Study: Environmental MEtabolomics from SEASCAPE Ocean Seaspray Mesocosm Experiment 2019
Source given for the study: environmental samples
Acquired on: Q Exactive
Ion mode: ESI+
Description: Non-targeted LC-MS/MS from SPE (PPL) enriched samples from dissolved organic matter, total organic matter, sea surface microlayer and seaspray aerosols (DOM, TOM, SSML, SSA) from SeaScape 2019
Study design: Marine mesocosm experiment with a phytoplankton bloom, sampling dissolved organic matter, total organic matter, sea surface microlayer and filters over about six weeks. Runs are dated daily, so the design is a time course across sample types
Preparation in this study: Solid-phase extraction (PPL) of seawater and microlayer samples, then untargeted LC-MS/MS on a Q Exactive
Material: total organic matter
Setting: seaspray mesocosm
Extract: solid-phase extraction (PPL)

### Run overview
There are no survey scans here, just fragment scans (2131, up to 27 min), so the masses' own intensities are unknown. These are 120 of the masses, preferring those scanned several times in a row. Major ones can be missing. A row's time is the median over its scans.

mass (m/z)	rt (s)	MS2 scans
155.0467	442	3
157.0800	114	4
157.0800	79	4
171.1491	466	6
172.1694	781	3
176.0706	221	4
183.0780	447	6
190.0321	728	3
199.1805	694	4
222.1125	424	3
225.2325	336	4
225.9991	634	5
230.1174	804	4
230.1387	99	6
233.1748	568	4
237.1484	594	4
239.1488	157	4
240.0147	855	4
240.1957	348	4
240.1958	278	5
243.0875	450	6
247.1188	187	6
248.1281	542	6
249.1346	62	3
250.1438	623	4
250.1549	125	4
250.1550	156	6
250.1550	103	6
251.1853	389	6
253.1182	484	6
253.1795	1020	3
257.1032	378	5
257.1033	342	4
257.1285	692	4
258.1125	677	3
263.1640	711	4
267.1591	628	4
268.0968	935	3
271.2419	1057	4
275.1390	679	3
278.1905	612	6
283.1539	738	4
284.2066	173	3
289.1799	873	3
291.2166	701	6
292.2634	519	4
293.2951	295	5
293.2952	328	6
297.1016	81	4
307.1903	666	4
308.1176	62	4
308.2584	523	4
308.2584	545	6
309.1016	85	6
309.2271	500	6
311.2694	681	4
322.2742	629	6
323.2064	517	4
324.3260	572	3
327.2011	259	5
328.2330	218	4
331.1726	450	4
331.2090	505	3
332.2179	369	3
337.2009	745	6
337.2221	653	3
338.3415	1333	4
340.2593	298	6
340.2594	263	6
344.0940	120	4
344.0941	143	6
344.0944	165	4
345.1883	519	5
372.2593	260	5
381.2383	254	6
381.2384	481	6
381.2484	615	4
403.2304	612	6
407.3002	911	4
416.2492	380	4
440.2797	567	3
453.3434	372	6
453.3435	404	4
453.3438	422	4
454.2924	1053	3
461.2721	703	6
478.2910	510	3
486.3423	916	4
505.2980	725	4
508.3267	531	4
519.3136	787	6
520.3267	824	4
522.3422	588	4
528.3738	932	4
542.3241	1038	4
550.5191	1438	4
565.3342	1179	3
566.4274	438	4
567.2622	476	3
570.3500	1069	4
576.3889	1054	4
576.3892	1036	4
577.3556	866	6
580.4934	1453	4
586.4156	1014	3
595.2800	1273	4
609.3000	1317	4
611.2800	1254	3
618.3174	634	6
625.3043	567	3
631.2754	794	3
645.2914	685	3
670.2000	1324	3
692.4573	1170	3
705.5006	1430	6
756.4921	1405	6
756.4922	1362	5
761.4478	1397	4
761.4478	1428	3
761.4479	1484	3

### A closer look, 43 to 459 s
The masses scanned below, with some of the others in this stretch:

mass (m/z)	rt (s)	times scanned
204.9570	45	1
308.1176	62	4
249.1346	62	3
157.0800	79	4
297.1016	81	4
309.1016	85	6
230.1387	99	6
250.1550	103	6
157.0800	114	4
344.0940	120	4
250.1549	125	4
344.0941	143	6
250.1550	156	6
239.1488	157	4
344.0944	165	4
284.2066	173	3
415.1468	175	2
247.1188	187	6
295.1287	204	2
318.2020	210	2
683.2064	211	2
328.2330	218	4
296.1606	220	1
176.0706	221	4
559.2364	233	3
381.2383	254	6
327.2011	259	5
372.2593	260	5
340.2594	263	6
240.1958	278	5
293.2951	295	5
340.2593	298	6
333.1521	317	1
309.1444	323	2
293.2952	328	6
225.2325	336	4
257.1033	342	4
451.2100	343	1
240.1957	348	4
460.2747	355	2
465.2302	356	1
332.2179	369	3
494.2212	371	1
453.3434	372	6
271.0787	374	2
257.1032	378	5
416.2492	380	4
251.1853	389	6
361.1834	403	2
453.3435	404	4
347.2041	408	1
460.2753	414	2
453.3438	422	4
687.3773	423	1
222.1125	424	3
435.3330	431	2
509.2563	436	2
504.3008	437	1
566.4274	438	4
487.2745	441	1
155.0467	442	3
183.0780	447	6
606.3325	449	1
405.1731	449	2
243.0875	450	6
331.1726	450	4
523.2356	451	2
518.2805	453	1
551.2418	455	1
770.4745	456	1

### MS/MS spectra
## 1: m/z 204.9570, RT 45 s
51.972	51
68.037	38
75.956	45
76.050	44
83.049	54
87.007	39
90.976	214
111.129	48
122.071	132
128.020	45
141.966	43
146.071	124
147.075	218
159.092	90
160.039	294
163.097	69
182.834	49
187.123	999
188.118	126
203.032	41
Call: Unknown.

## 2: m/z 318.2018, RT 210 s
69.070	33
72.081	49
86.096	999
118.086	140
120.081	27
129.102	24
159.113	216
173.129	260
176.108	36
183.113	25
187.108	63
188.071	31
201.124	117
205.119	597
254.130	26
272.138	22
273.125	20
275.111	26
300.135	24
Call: Fragments with one fitting formula: 173.129 C8H17N2O2+, 159.113 C7H15N2O2+, 118.086 C5H12NO2+, 86.096 C5H12N+. Commonly read as 86.096 (leucine or isoleucine immonium), though other structures fit. Candidate ion formulas, none certain: C14H28N3O5+ 0.32. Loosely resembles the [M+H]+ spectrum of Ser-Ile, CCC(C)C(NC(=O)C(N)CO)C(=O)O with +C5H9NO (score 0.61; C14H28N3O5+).

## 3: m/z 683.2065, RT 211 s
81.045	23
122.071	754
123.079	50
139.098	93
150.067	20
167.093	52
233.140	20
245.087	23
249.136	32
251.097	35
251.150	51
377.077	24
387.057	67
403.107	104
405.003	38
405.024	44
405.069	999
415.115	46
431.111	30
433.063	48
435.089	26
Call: Fragments with one fitting formula: 167.093 C7H11N4O+, 139.098 C6H11N4+, 122.071 C6H8N3+.

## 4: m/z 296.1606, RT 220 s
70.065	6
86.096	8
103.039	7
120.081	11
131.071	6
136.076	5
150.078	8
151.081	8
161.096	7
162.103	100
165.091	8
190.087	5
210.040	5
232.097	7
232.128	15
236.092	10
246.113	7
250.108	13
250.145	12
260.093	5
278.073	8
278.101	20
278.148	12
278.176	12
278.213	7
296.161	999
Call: Candidate ion formulas, none certain: C14H22N3O4+ 0.72. Top candidate: [M+H]+ of C14H21N3O4. Assuming C14H22N3O4+: assigned product ions: 250.108 C13H16NO4+, 236.092 C12H14NO4+, 232.097 C13H14NO3+, 190.087 C11H12NO2+, 165.091 C10H13O2+, 162.103 C9H12N3+, 161.096 C11H13O+, 136.076 C8H10NO+, 131.071 C6H11O3+, 120.081 C8H10N+, 103.039 C4H7O3+, 86.096 C5H12N+, 70.065 C4H8N+.

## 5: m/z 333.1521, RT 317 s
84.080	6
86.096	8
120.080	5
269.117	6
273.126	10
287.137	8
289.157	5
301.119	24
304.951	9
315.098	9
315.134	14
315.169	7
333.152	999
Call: Fragments with one fitting formula: 120.080 C8H10N+, 84.080 C5H10N+. Commonly read as 120.080 (phenylalanine immonium), 84.080 (lysine or pipecolate immonium), though other structures fit.

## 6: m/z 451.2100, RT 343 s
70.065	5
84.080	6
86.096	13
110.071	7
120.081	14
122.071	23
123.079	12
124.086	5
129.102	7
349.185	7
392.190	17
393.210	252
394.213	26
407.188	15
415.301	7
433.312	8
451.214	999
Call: Fragments with one fitting formula: 122.071 C6H8N3+, 120.081 C8H10N+, 86.096 C5H12N+.

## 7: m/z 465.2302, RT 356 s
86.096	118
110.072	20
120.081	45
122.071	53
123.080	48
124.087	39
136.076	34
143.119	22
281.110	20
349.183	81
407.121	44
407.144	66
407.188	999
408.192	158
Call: Fragments with one fitting formula: 122.071 C6H8N3+, 86.096 C5H12N+.

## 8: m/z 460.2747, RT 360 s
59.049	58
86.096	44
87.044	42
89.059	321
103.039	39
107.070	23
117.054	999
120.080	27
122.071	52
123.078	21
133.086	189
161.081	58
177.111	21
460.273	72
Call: [M+NH4]+ of C19H38O11, probably COC(=O)COCCOCCOCCOCCOCCOCCOCCOCCO. Class: Carboxylic acids and derivatives.
Peaks: 460.273: precursor; 161.081: C7H13O4+; 133.086: C6H13O3+ (piece *CCOCCOCCO); 117.054: C5H9O3+; 89.059: C4H9O2+ (piece *CCOCCO); 87.044: C4H7O2+; 59.049: C3H7O+
Chance of each structure for C19H38O11 [M+NH4]+: 72% COC(=O)COCCOCCOCCOCCOCCOCCOCCOCCO; 5% O=C(O)CCOCCOCCOCCOCCOCCOCCOCCOCCO; 23% something else

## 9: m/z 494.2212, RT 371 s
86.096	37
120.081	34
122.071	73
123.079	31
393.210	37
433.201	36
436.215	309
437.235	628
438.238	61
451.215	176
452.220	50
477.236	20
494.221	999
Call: Neutral losses: HNCO to 451.215. Fragments with one fitting formula: 122.071 C6H8N3+, 120.081 C8H10N+, 86.096 C5H12N+.

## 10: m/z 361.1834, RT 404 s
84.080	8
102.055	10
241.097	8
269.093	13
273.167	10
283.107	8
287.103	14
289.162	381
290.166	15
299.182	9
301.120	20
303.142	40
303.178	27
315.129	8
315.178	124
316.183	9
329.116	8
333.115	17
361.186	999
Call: Neutral losses: CH2O2 to 315.178. Candidate ion formulas, none certain: C21H29O3S+ 0.40; C15H30NaO8+ 0.13.

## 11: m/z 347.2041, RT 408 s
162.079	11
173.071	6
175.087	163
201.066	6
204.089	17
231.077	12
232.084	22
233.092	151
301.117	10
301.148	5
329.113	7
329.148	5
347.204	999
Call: Best ion formula, uncertain: C15H32NaO7+. Another ion of the same compound would help confirm this.

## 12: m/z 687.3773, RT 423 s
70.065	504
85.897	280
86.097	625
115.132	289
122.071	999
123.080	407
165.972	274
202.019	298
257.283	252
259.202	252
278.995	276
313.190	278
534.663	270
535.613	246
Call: Fragments with one fitting formula: 122.071 C6H8N3+, 86.097 C5H12N+, 70.065 C4H8N+. Commonly read as 86.097 (leucine or isoleucine immonium), 70.065 (proline immonium), though other structures fit.

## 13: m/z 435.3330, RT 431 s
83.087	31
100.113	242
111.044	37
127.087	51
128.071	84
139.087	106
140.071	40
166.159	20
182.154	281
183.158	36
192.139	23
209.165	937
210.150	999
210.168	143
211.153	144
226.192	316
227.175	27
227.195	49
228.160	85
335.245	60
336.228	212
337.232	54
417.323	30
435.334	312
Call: Likely formula C24H42N4O3 ([M+H]+, ion C24H43N4O3+).
Peaks: 435.334: precursor; 336.228: C18H30N3O3+ (loss of C6H13N); 335.245: C18H31N4O2+; 228.160: C12H22NO3+; 226.192: C12H24N3O+; 210.150: C12H20NO2+; 209.165: C12H21N2O+; 182.154: C11H20NO+; 139.087: C7H11N2O+; 128.071: C6H10NO2+; 127.087: C6H11N2O+

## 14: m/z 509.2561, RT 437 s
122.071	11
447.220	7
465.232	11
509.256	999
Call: [M+Na]+ of C21H42O12, probably COC(=O)COCCOCCOCCOCCOCCOCCOCCOCCOCCO. Class: Carboxylic acids and derivatives. Another ion of the same compound would help confirm this.
Peaks: 509.256: precursor; 447.220: C19H36NaO10+ (loss of C2H6O2)

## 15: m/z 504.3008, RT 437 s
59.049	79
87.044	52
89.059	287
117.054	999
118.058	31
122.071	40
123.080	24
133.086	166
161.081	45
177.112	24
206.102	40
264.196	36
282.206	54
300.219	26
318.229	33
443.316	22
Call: Elutes with scan 14, and the two masses fit one molecule, C21H42O12, as [M+Na]+ there and [M+NH4]+ here. [M+NH4]+ of C21H42O12, probably COC(=O)COCCOCCOCCOCCOCCOCCOCCOCCOCCO. Class: Carboxylic acids and derivatives.
Peaks: 206.102: C8H16NO5+; 161.081: C7H13O4+; 133.086: C6H13O3+ (piece *CCOCCOCCO); 117.054: C5H9O3+; 89.059: C4H9O2+ (piece *CCOCCO); 87.044: C4H7O2+; 59.049: C3H7O+
Chance of each structure for C21H42O12 [M+NH4]+: 78% COC(=O)COCCOCCOCCOCCOCCOCCOCCOCCOCCO; 22% something else

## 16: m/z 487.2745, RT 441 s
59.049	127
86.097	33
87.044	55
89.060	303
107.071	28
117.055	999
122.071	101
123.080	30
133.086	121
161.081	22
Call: Elutes with scan 14, and together they fit one molecule, C21H42O12, as [M+Na]+ there and [M+H]+ here. Tentatively COC(=O)COCCOCCOCCOCCOCCOCCOCCOCCOCCO (C21H42O12, [M+H]+). Class: Carboxylic acids and derivatives.
Peaks: 133.086: C6H13O3+; 117.055: C5H9O3+; 89.060: C4H9O2+; 87.044: C4H7O2+; 59.049: C3H7O+
Chance of each structure for C21H42O12 [M+H]+: 62% COC(=O)COCCOCCOCCOCCOCCOCCOCCOCCOCCO; 7% O=C(O)CCOCCOCCOCCOCCOCCOCCOCCOCCOCCO; 31% something else

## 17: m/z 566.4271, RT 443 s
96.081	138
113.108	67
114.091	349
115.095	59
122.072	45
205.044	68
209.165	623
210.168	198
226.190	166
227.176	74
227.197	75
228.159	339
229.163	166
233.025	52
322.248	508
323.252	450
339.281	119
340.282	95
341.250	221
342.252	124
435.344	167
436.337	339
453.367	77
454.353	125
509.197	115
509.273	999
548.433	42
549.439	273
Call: Best ion formula, uncertain: C30H56N5O5+. This scan alone may not settle the call.

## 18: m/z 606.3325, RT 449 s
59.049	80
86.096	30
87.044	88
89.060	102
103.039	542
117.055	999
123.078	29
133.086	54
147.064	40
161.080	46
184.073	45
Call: [M+NH4]+ of C25H48O15, probably COC(=O)COCCOCCOCCOCCOCCOCCOCCOCCOCCOCCOCC(=O)O. Class: Carboxylic acids and derivatives.
Peaks: 161.080: C7H13O4+ (piece *CCOCCOCC(=O)OC); 147.064: C6H11O4+; 133.086: C6H13O3+; 117.055: C5H9O3+ (piece *CCOCC(=O)OC); 103.039: C4H7O3+; 89.060: C4H9O2+; 87.044: C4H7O2+; 59.049: C3H7O+
Chance of each structure for C25H48O15 [M+NH4]+: 71% COC(=O)COCCOCCOCCOCCOCCOCCOCCOCCOCCOCCOCC(=O)O; 29% something else

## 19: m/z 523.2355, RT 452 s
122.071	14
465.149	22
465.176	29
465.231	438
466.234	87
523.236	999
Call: Best ion formula, uncertain: C21H40NaO13+.
Peaks: 523.236: precursor; 465.231: C19H38NaO11+ (loss of C2H2O2)
Chance of each structure for C21H40O13 [M+Na]+: 46% COC(=O)COCCOCCOCCOCCOCCOCCOCCOCCOCC(=O)O; 54% something else

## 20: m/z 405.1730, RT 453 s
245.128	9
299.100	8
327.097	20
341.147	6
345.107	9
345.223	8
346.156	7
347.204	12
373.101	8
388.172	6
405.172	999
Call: Composition C16H30NaO10+; not identified further. Another ion of the same compound would help confirm this.

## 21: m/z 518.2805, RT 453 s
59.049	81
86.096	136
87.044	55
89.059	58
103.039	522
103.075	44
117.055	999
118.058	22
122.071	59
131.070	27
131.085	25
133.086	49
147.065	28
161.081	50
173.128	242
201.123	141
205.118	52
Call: Tentatively COC(=O)COCCOCCOCCOCCOCCOCCOCCOCCOCC(=O)O (C21H40O13, [M+NH4]+). Class: Carboxylic acids and derivatives.
Peaks: 161.081: C7H13O4+; 133.086: C6H13O3+; 117.055: C5H9O3+; 103.075: C5H11O2+; 103.039: C4H7O3+; 89.059: C4H9O2+; 87.044: C4H7O2+; 59.049: C3H7O+
Chance of each structure for C21H40O13 [M+NH4]+: 63% COC(=O)COCCOCCOCCOCCOCCOCCOCCOCCOCC(=O)O; 37% something else

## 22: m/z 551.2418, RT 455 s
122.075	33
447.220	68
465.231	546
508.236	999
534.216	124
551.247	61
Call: Neutral losses: NH3 to 534.216, HNCO to 508.236. Candidate ion formulas, none certain: C27H39N2O8S+ 0.62; C30H36ClN4O4+ 0.27. Top candidate: [M+NH4]+ of C27H35NO8S. Assuming C27H39N2O8S+: fragments: 534.216 C27H36NO8S+, 508.236 C26H38NO7S+, 465.231 C25H37O6S+, 447.220 C25H35O5S+.

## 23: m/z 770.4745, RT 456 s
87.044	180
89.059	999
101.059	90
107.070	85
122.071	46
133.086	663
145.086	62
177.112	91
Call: Likely formula C33H68O18 ([M+NH4]+, ion C33H72NO18+).
Peaks: 177.112: C8H17O4+; 145.086: C7H13O3+; 133.086: C6H13O3+; 107.070: C4H11O3+; 101.059: C5H9O2+; 89.059: C4H9O2+; 87.044: C4H7O2+
Chance of each structure for C33H68O18 [M+NH4]+: 13% OCCOCCOCCOCCOCCOCC(COCCOCCOCCOCCOCCO)OCCOCCOCCOCCOCCO; 87% something else

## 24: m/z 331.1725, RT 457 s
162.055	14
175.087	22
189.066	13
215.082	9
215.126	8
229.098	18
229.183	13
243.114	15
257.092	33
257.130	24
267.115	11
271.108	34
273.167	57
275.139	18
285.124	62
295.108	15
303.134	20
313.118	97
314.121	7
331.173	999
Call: Best ion formula, uncertain: C14H28NaO7+. Another ion of the same compound would help confirm this.

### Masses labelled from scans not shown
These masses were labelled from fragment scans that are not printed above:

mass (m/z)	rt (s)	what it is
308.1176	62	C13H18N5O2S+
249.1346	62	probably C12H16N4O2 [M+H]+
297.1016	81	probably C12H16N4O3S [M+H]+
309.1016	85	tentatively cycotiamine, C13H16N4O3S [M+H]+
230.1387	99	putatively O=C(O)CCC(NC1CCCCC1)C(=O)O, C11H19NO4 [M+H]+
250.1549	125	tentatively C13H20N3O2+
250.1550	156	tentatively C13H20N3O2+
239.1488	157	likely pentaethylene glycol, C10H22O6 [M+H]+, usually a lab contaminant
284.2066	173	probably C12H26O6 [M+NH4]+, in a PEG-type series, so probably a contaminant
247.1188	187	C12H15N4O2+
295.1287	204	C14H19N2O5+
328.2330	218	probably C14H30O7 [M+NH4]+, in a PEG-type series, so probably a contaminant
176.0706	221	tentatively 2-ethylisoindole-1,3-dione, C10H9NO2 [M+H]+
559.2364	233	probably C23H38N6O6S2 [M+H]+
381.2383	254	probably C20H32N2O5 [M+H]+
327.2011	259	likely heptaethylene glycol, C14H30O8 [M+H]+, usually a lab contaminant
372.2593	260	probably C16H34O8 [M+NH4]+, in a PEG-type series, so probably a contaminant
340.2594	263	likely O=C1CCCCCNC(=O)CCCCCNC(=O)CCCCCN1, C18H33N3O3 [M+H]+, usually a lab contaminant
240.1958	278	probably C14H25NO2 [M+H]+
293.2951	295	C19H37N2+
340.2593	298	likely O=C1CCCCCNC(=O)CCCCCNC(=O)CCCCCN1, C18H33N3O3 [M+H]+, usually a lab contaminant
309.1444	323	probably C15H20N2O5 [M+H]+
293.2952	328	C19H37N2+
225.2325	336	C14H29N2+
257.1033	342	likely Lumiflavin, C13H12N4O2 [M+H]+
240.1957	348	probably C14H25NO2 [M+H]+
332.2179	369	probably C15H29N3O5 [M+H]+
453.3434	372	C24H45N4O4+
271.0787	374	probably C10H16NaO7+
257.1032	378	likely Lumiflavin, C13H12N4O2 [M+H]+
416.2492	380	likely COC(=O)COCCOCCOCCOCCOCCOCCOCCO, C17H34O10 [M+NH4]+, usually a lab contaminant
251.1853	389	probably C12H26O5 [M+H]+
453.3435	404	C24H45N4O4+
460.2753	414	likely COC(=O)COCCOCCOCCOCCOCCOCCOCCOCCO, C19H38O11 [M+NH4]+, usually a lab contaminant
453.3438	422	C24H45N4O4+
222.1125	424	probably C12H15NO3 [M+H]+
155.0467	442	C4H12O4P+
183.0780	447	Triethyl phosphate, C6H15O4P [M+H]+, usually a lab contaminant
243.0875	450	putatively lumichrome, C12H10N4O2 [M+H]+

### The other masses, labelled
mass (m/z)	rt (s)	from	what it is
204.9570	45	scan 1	unassigned
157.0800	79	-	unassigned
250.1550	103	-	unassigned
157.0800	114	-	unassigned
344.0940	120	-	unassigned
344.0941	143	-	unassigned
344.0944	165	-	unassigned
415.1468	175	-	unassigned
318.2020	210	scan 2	unassigned
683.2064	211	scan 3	unassigned
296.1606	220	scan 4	unassigned
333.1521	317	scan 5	unassigned
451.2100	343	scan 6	unassigned
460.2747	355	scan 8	likely COC(=O)COCCOCCOCCOCCOCCOCCOCCOCCO, C19H38O11 [M+NH4]+, usually a lab contaminant
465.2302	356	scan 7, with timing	probably [M+Na]+ of the molecule that gives 460.2747 (likely COC(=O)COCCOCCOCCOCCOCCOCCOCCOCCO), usually a lab contaminant
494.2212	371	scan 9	unassigned
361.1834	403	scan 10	unassigned
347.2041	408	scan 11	tentatively C15H32NaO7+
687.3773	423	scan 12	unassigned
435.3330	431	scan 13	probably C24H42N4O3 [M+H]+
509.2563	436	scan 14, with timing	probably [M+Na]+ of the molecule that gives 504.3008 (likely COC(=O)COCCOCCOCCOCCOCCOCCOCCOCCOCCO), usually a lab contaminant
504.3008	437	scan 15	likely COC(=O)COCCOCCOCCOCCOCCOCCOCCOCCOCCO, C21H42O12 [M+NH4]+, usually a lab contaminant
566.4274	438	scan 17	tentatively C30H56N5O5+
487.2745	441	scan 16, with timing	probably [M+H]+ of the molecule that gives 504.3008 (likely COC(=O)COCCOCCOCCOCCOCCOCCOCCOCCOCCO), usually a lab contaminant
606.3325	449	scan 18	likely COC(=O)COCCOCCOCCOCCOCCOCCOCCOCCOCCOCCOCC(=O)O, C25H48O15 [M+NH4]+, usually a lab contaminant
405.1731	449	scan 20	probably C16H30NaO10+
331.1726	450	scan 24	tentatively C14H28NaO7+
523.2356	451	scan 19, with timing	probably [M+Na]+ of the molecule that gives 518.2805 (tentatively COC(=O)COCCOCCOCCOCCOCCOCCOCCOCCOCC(=O)O), usually a lab contaminant
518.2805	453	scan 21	tentatively COC(=O)COCCOCCOCCOCCOCCOCCOCCOCCOCC(=O)O, C21H40O13 [M+NH4]+, usually a lab contaminant
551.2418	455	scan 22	unassigned
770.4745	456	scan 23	probably C33H68O18 [M+NH4]+

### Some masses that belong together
- At 355 s, 2 masses probably come from one molecule, likely COC(=O)COCCOCCOCCOCCOCCOCCOCCOCCO (C19H38O11), usually a lab contaminant: 460.2747 [M+NH4]+ and 465.2302 [M+Na]+.
- At 437 s, 3 masses probably come from one molecule, likely COC(=O)COCCOCCOCCOCCOCCOCCOCCOCCOCCO (C21H42O12), usually a lab contaminant: 504.3008 [M+NH4]+, 487.2745 [M+H]+ and 509.2563 [M+Na]+.
- At 453 s, 2 masses probably come from one molecule, tentatively COC(=O)COCCOCCOCCOCCOCCOCCOCCOCCOCC(=O)O (C21H40O13), usually a lab contaminant: 518.2805 [M+NH4]+ and 523.2356 [M+Na]+.